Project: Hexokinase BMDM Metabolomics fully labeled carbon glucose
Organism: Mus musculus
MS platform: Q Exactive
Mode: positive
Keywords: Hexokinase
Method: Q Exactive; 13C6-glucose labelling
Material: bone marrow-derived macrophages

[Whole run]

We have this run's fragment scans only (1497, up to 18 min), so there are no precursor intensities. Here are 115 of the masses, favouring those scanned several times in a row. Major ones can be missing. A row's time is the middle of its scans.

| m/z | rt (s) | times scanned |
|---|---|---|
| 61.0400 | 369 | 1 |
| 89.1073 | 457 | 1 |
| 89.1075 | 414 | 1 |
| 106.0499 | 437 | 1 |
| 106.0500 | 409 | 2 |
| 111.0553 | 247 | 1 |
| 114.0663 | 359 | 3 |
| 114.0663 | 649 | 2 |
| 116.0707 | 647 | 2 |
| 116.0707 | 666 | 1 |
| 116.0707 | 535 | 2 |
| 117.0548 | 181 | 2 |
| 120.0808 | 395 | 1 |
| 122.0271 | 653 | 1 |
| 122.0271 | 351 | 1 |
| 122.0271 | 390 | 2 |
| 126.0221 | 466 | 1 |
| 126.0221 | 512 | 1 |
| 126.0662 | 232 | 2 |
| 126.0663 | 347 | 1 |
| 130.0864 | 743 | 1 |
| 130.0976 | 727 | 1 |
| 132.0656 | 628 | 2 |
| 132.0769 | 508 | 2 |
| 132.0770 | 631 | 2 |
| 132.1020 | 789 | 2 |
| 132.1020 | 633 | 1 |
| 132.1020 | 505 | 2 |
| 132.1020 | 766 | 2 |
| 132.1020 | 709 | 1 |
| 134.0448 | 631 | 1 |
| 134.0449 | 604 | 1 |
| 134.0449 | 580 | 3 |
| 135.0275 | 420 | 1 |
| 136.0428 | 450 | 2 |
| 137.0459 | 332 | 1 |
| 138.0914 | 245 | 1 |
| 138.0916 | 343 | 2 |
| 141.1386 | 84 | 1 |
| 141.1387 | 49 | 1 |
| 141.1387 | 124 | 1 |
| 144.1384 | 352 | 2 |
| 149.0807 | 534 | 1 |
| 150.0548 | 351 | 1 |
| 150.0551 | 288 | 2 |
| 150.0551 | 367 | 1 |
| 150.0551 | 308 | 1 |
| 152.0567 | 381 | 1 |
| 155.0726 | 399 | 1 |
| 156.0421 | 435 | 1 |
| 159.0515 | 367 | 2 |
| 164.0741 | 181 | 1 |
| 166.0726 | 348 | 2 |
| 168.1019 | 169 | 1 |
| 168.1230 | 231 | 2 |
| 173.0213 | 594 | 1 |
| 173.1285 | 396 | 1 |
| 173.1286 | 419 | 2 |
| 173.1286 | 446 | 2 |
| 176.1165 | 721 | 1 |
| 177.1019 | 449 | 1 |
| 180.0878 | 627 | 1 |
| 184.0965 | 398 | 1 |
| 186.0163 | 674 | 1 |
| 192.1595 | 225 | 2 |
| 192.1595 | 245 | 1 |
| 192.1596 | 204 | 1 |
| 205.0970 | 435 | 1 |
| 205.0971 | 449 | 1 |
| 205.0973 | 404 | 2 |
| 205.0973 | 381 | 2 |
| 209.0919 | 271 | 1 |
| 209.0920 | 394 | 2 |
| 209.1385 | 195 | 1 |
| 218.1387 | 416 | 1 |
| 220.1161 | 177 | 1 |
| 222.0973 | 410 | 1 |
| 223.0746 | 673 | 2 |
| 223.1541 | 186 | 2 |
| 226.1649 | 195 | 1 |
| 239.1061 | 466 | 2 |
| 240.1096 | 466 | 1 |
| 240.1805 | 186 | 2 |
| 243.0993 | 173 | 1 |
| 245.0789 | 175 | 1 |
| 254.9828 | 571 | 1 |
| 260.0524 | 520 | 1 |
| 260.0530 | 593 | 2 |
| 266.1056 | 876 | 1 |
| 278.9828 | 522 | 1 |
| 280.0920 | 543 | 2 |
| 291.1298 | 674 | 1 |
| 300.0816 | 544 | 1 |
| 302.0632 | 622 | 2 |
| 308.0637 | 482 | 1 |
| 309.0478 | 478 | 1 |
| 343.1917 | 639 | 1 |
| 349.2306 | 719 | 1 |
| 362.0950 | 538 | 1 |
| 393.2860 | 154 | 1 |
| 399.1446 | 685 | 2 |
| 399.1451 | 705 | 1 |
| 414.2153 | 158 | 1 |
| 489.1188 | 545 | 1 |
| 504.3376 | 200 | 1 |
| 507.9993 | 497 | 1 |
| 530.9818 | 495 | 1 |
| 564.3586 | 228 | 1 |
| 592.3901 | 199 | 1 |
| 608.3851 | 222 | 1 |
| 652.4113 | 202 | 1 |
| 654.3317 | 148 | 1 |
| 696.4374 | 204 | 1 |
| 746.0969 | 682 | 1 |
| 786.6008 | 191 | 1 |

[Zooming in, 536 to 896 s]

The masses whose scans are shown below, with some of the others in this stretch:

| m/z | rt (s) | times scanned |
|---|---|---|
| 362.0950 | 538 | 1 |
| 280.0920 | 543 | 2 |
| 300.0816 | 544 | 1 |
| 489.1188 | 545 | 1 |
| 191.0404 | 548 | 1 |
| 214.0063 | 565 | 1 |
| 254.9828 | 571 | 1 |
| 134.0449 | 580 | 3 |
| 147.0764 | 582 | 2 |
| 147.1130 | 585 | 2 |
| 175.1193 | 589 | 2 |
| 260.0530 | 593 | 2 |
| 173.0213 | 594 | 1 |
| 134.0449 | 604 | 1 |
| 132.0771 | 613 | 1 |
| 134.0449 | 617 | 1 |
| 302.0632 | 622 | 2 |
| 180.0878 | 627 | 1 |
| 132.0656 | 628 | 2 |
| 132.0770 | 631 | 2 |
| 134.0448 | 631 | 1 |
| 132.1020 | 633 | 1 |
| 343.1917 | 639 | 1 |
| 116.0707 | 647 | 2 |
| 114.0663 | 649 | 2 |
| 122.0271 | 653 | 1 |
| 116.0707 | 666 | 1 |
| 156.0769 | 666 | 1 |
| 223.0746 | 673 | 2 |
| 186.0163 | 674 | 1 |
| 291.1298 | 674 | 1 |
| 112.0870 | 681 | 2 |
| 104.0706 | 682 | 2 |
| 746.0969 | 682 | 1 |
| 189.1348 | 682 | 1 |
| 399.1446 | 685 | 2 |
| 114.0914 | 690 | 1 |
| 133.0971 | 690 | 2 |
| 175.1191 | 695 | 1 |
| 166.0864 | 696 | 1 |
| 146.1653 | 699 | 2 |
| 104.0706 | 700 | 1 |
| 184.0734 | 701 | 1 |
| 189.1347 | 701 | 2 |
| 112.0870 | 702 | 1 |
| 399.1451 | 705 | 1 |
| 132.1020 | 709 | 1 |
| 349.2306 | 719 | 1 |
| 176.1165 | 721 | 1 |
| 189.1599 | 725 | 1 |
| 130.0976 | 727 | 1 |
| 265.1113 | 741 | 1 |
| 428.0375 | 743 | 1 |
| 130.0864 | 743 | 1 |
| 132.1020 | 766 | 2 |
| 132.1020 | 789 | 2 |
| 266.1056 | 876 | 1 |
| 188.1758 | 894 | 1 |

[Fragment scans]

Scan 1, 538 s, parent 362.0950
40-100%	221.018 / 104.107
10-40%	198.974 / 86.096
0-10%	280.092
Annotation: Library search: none. No formula scored well. By mass alone: 104.107 C5H14NO+, 86.096 C5H12N+.

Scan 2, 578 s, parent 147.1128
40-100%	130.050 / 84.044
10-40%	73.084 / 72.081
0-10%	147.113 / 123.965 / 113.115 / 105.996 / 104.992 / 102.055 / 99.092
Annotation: Composition C6H15N2O2+; not identified further. Confidence 1.00.
Peak assignments: m/z 72.081 C4H10N+ loss of C2H5NO2; m/z 84.044 C4H6NO+; m/z 99.092 C5H11N2+ loss of CH4O2; m/z 102.055 C4H8NO2+ loss of C2H7N; m/z 147.113 precursor

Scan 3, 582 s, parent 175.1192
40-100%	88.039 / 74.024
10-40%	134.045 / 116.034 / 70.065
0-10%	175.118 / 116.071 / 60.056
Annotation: [M+H]+ of C6H14N4O2; best candidate, uncertain: Arginine, NC(N)=NCCCC(N)C(=O)O. Confidence 0.57.
Peak assignments: m/z 70.065 C4H8N+ loss of C2H7N3O2; m/z 74.024 C2H4NO2+ loss of C4H11N3; m/z 88.039 C3H6NO2+ loss of C3H9N3; m/z 116.071 C5H10NO2+ loss of CH5N3; m/z 175.118 precursor
Possible structures for C6H14N4O2 [M+H]+ (probability): Arginine, NC(N)=NCCCC(N)C(=O)O, p=0.57; not listed, p=0.43

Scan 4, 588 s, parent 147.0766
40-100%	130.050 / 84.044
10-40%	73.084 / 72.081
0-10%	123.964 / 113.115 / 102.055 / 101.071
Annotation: Level 2: Glutamine | C5H10N2O3 | [M+H]+ | N=C(O)CCC(N)C(=O)O No standard was run, so an isomer is possible. Belongs to Organic acids and derivatives / Carboxylic acids and derivatives.
Peak assignments: m/z 84.044 C4H6NO+ loss of CH5NO2; m/z 101.071 C4H9N2O+ loss of CH2O2; m/z 102.055 C4H8NO2+ loss of CH3NO; m/z 130.050 C5H8NO3+ loss of NH3

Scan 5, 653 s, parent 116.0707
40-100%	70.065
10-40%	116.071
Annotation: Proline, O=C(O)C1CCCN1; C5H9NO2, [M+H]+. No standard was run. Confidence 0.97. Likely class: Carboxylic acids and derivatives.
Peak assignments: m/z 70.065 C4H8N+ pyrrolinium (proline/pyrrolidine immonium); m/z 116.071 precursor
Possible structures for C5H9NO2 [M+H]+ (probability): Proline, O=C(O)C1CCCN1, p=0.97; not listed, p=0.03

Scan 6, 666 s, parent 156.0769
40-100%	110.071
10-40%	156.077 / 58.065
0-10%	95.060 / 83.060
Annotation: histidine, NC(Cc1c[nH]cn1)C(=O)O; C6H9N3O2, [M+H]+. No standard was run. Confidence 0.90. Likely class: Carboxylic acids and derivatives.
Peak assignments: m/z 58.065 C3H8N+ loss of C3H2N2O2; m/z 83.060 C4H7N2+ loss of C2H3NO2; m/z 95.060 C5H7N2+ loss of CH3NO2; m/z 110.071 C5H8N3+ histidine immonium; m/z 156.077 precursor
Possible structures for C6H9N3O2 [M+H]+ (probability): histidine, NC(Cc1c[nH]cn1)C(=O)O, p=0.90; not listed, p=0.10

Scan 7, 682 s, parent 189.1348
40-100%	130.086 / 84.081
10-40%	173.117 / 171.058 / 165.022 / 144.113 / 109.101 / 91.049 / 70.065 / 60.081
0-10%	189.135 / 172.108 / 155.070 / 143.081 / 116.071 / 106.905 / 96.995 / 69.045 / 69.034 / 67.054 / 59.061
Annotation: Composition C7H17N4O2+; not identified further. Confidence 1.00. Likely class: Carboxylic acids and derivatives.
Peak assignments: m/z 59.061 C2H7N2+ loss of C5H10N2O2; m/z 60.081 C3H10N+ loss of C4H7N3O2; m/z 67.054 C5H7+ loss of C2H10N4O2; m/z 69.034 C4H5O+ loss of C3H12N4O; m/z 69.045 C3H5N2+ loss of C4H12N2O2; m/z 70.065 C4H8N+ loss of C3H9N3O2; m/z 84.081 C5H10N+ loss of C2H7N3O2; m/z 91.049 C2H7N2O2+ loss of C5H10N2; m/z 116.071 C5H10NO2+ loss of C2H7N3; m/z 130.086 C6H12NO2+ loss of CH5N3; m/z 143.081 C6H11N2O2+ loss of CH6N2; m/z 144.113 C6H14N3O+ loss of CH3NO; m/z 172.108 C7H14N3O2+ loss of NH3; m/z 189.135 precursor

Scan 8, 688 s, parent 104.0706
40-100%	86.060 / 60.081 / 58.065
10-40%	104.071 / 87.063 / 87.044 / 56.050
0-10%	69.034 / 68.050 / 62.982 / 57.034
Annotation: Ion C4H10NO2+, likely [M+H]+ of C4H9NO2; structure open. Confidence 0.90.
Peak assignments: m/z 56.050 C3H6N+ loss of CH4O2; m/z 57.034 C3H5O+ loss of CH5NO; m/z 58.065 C3H8N+ loss of CH2O2; m/z 60.081 C3H10N+ loss of CO2; m/z 68.050 C4H6N+ loss of 2 H2O; m/z 69.034 C4H5O+ loss of H2O + NH3; m/z 86.060 C4H8NO+ loss of H2O; m/z 87.044 C4H7O2+ loss of NH3; m/z 104.071 precursor

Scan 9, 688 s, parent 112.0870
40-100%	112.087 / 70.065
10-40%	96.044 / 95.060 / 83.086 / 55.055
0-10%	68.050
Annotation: Ion C5H10N3+, likely [M+H]+ of C5H9N3; structure open. Confidence 0.97.
Peak assignments: m/z 55.055 C4H7+ loss of CH3N3; m/z 68.050 C4H6N+ loss of CH4N2; m/z 70.065 C4H8N+ loss of CH2N2; m/z 95.060 C5H7N2+ loss of NH3; m/z 112.087 precursor
Possible structures for C5H9N3 [M+H]+ (probability): 2,5-dihydropyrrole-1-carboximidamide, N=C(N)N1CC=CC1, p=0.23; 5-imino-3,4-dihydro-2H-pyridin-6-amine, N=C1CCCN=C1N, p=0.13; 6-methyl-4,5-dihydropyrimidin-2-amine, CC1=NC(N)=NCC1, p=0.07; not listed, p=0.57

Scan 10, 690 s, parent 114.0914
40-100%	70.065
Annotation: Ion C6H12NO+, likely [M+H]+ of C6H11NO; structure open. Confidence 0.97.
Peak assignments: m/z 70.065 C4H8N+ loss of C2H4O
Possible structures for C6H11NO [M+H]+ (probability): 2,4,5-trimethyl-2,5-dihydro-1,3-oxazole, CC1=NC(C)OC1C, p=0.26; not listed, p=0.74

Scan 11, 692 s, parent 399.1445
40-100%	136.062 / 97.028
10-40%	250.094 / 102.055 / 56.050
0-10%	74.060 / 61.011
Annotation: Neutral formula C15H22N6O5S ([M+H]+); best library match S-adenosyl-L-methionine, SMILES C[S+](CCC(N)C(=O)[O-])CC1OC(n2cnc3c(N)ncnc32)C(O)C1O. Isomers are not excluded. (Nucleosides, nucleotides, and analogues / 5-deoxyribonucleosides).
Peak assignments: m/z 56.050 C3H6N+; m/z 61.011 C2H5S+; m/z 74.060 C3H8NO+; m/z 97.028 C5H5O2+; m/z 102.055 C4H8NO2+; m/z 136.062 C5H6N5+ protonated adenine; m/z 250.094 C10H12N5O3+ loss of C5H11NO2S

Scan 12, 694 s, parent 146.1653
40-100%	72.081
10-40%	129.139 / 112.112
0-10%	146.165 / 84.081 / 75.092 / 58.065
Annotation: Neutral formula C7H19N3 ([M+H]+); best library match spermidine, SMILES NCCCCNCCCN. Class: Organic nitrogen compounds > Organonitrogen compounds.
Peak assignments: m/z 58.065 C3H8N+ loss of C4H12N2; m/z 72.081 C4H10N+ loss of C3H10N2; m/z 75.092 C3H11N2+ loss of C4H9N; m/z 129.139 C7H17N2+ loss of NH3; m/z 146.165 precursor

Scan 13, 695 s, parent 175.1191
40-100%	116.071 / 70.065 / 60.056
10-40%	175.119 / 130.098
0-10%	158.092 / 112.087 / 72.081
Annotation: Neutral formula C6H14N4O2 ([M+H]+); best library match Arginine, SMILES C(CCC(N)C(=O)O)NC(=N)N. Class: Organic acids and derivatives > Carboxylic acids and derivatives.
Peak assignments: m/z 70.065 C4H8N+ loss of C2H7N3O2; m/z 72.081 C4H10N+ loss of C2H5N3O2; m/z 112.087 C5H10N3+ loss of CH5NO2; m/z 116.071 C5H10NO2+ loss of CH5N3; m/z 130.098 C5H12N3O+ loss of CH3NO; m/z 158.092 C6H12N3O2+ loss of NH3; m/z 175.119 precursor

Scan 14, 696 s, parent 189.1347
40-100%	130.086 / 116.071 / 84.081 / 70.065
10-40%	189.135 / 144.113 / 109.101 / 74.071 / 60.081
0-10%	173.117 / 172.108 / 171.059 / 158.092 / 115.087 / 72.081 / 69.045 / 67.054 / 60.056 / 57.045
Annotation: Composition C7H17N4O2+; not identified further. Confidence 1.00. Likely class: Carboxylic acids and derivatives.
Peak assignments: m/z 57.045 C2H5N2+ loss of C5H12N2O2; m/z 60.081 C3H10N+ loss of C4H7N3O2; m/z 67.054 C5H7+ loss of C2H10N4O2; m/z 69.045 C3H5N2+ loss of C4H12N2O2; m/z 70.065 C4H8N+ loss of C3H9N3O2; m/z 72.081 C4H10N+ loss of C3H7N3O2; m/z 84.081 C5H10N+ loss of C2H7N3O2; m/z 115.087 C5H11N2O+ loss of C2H6N2O; m/z 116.071 C5H10NO2+ loss of C2H7N3; m/z 130.086 C6H12NO2+ loss of CH5N3; m/z 144.113 C6H14N3O+ loss of CH3NO; m/z 158.092 C6H12N3O2+ loss of CH5N; m/z 172.108 C7H14N3O2+ loss of NH3; m/z 189.135 precursor

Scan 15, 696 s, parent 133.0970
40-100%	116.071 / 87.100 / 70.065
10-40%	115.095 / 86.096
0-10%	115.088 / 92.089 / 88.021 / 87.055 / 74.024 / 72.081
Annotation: Ion C5H13N2O2+, likely [M+H]+ of C5H12N2O2; structure open. Confidence 0.96. Likely class: Carboxylic acids and derivatives.
Peak assignments: m/z 70.065 C4H8N+ loss of CH5NO2; m/z 72.081 C4H10N+ loss of CH3NO2; m/z 74.024 C2H4NO2+ loss of C3H9N; m/z 87.055 C3H7N2O+ loss of C2H6O; m/z 115.088 C5H11N2O+ loss of H2O; m/z 116.071 C5H10NO2+ loss of NH3
Possible structures for C5H12N2O2 [M+H]+ (probability): Ornithine, NCCCC(N)C(=O)O, p=0.34; not listed, p=0.66

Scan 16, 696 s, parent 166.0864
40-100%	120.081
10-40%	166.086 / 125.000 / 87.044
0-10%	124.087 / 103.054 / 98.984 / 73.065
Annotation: Composition C9H12NO2+; not identified further. Confidence 1.00.
Peak assignments: m/z 73.065 C4H9O+ loss of C5H3NO; m/z 87.044 C4H7O2+ loss of C5H5N; m/z 103.054 C8H7+ loss of CH5NO2; m/z 120.081 C8H10N+ loss of CH2O2; m/z 166.086 precursor

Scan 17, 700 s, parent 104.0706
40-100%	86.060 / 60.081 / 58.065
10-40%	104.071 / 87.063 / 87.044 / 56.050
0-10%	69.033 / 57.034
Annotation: Ion C4H10NO2+, likely [M+H]+ of C4H9NO2; structure open. Confidence 0.90.
Peak assignments: m/z 56.050 C3H6N+ loss of CH4O2; m/z 57.034 C3H5O+ loss of CH5NO; m/z 58.065 C3H8N+ loss of CH2O2; m/z 60.081 C3H10N+ loss of CO2; m/z 69.033 C4H5O+ loss of H2O + NH3; m/z 86.060 C4H8NO+ loss of H2O; m/z 87.044 C4H7O2+ loss of NH3; m/z 104.071 precursor

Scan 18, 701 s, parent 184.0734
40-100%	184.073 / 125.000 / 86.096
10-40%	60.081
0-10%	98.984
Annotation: Composition C5H15NO4P+; not identified further. Confidence 1.00.
Peak assignments: m/z 60.081 C3H10N+ loss of C2H5O4P; m/z 86.096 C5H12N+ loss of H3PO4; m/z 98.984 H4O4P+ loss of C5H11N; m/z 125.000 C2H6O4P+ loss of C3H9N; m/z 184.073 precursor

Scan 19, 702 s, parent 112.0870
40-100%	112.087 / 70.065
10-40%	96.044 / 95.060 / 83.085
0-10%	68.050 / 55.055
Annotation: Ion C5H10N3+, likely [M+H]+ of C5H9N3; structure open. Confidence 0.97.
Peak assignments: m/z 55.055 C4H7+ loss of CH3N3; m/z 68.050 C4H6N+ loss of CH4N2; m/z 70.065 C4H8N+ loss of CH2N2; m/z 95.060 C5H7N2+ loss of NH3; m/z 112.087 precursor
Possible structures for C5H9N3 [M+H]+ (probability): 2,5-dihydropyrrole-1-carboximidamide, N=C(N)N1CC=CC1, p=0.23; 5-imino-3,4-dihydro-2H-pyridin-6-amine, N=C1CCCN=C1N, p=0.13; 6-methyl-4,5-dihydropyrimidin-2-amine, CC1=NC(N)=NCC1, p=0.07; not listed, p=0.57

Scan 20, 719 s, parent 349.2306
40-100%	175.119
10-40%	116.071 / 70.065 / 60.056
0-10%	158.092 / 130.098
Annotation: Composition C12H29N8O4+; not identified further. Confidence 0.99. Likely class: Carboxylic acids and derivatives.
Peak assignments: m/z 70.065 C4H8N+; m/z 116.071 C5H10NO2+; m/z 130.098 C5H12N3O+; m/z 158.092 C6H12N3O2+ loss of C6H17N5O2; m/z 175.119 C6H15N4O2+ loss of C6H14N4O2

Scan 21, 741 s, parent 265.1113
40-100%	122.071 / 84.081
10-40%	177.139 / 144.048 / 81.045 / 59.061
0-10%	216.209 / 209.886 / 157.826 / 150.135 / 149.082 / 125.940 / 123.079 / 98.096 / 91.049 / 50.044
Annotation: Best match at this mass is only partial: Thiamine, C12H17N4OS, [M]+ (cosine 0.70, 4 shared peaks). Candidate ion formulas, none certain: C12H17N4OS+ 0.23. By mass alone: 149.082 C7H9N4+, 122.071 C6H8N3+, 98.096 C6H12N+, 84.081 C5H10N+, 81.045 C4H5N2+, 59.061 C2H7N2+.

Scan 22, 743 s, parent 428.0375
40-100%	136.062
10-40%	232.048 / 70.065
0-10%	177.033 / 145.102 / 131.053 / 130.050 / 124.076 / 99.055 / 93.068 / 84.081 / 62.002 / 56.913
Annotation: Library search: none. Candidate ion formulas, none certain: C10H16N5O10P2+ 0.22. By mass alone: 145.102 C11H13+, 136.062 C5H6N5+, 130.050 C5H8NO3+, 124.076 C7H10NO+, 99.055 C4H7N2O+, 84.081 C5H10N+, 70.065 C4H8N+.

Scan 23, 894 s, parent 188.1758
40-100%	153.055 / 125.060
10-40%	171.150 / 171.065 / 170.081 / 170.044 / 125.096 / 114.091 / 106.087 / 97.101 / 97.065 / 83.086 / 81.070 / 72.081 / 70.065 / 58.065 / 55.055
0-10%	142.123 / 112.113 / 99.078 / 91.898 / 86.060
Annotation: Tentative composition C9H22N3O+. This spectrum alone may not be enough to confirm it.

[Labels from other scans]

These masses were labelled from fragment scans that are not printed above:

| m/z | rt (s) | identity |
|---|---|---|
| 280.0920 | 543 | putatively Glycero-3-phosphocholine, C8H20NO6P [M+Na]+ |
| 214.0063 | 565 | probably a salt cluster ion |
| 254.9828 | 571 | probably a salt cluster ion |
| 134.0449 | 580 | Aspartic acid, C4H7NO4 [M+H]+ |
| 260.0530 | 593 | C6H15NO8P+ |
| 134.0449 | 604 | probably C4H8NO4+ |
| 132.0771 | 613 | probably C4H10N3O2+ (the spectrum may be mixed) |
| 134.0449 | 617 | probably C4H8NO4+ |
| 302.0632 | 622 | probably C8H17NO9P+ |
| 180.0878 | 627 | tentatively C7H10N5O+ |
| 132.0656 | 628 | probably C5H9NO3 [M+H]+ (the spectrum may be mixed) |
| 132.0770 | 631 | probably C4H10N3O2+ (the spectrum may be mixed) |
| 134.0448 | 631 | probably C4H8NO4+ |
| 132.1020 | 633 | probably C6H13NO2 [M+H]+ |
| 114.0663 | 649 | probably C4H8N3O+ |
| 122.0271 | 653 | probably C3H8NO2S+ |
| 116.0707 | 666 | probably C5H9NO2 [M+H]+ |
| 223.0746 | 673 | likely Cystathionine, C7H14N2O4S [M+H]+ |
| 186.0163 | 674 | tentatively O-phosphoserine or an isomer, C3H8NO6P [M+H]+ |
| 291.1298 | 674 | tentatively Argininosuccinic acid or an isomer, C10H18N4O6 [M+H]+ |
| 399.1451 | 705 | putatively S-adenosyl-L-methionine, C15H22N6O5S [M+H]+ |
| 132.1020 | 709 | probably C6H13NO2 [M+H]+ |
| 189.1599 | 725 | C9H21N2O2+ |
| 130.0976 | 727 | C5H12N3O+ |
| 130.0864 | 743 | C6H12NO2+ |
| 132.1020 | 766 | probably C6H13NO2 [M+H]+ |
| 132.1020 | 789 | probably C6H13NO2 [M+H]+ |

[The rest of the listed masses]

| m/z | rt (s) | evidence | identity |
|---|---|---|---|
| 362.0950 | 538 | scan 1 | not assigned |
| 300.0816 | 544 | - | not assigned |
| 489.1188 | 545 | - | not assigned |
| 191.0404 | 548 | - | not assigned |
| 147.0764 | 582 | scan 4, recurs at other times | putatively Glutamine, C5H10N2O3 [M+H]+ (perhaps background, or a peak's tail) |
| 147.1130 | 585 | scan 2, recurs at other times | C6H15N2O2+ (perhaps background, or a peak's tail) |
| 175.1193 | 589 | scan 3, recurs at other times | tentatively Arginine, C6H14N4O2 [M+H]+ (perhaps background, or a peak's tail) |
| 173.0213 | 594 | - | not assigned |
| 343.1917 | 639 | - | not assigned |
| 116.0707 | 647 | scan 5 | Proline, C5H9NO2 [M+H]+ |
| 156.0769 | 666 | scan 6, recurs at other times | histidine, C6H9N3O2 [M+H]+ (perhaps background, or a peak's tail) |
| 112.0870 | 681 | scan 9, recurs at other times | probably C5H9N3 [M+H]+ (perhaps background, or a peak's tail) |
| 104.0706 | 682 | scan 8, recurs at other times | probably C4H9NO2 [M+H]+ (perhaps background, or a peak's tail) |
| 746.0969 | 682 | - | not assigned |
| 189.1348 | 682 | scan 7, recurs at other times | C7H17N4O2+ (perhaps background, or a peak's tail) |
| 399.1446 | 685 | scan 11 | putatively S-adenosyl-L-methionine, C15H22N6O5S [M+H]+ |
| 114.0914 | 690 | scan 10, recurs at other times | probably C6H11NO [M+H]+ (perhaps background, or a peak's tail) |
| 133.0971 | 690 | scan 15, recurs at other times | probably C5H12N2O2 [M+H]+ (perhaps background, or a peak's tail) |
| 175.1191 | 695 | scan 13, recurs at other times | putatively Arginine, C6H14N4O2 [M+H]+ (perhaps background, or a peak's tail) |
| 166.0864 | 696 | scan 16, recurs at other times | C9H12NO2+ (perhaps background, or a peak's tail) |
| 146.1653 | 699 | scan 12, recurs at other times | putatively spermidine, C7H19N3 [M+H]+ (perhaps background, or a peak's tail) |
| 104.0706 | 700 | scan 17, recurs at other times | probably C4H9NO2 [M+H]+ (perhaps background, or a peak's tail) |
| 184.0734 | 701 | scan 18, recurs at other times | C5H15NO4P+ (perhaps background, or a peak's tail) |
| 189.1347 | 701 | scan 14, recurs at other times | C7H17N4O2+ (perhaps background, or a peak's tail) |
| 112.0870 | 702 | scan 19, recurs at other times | probably C5H9N3 [M+H]+ (perhaps background, or a peak's tail) |
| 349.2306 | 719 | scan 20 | C12H29N8O4+ |
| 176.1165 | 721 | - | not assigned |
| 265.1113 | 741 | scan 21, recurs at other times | not assigned (perhaps background, or a peak's tail) |
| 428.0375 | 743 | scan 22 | not assigned |
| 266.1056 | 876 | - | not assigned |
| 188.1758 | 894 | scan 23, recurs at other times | tentatively C9H22N3O+ (perhaps background, or a peak's tail) |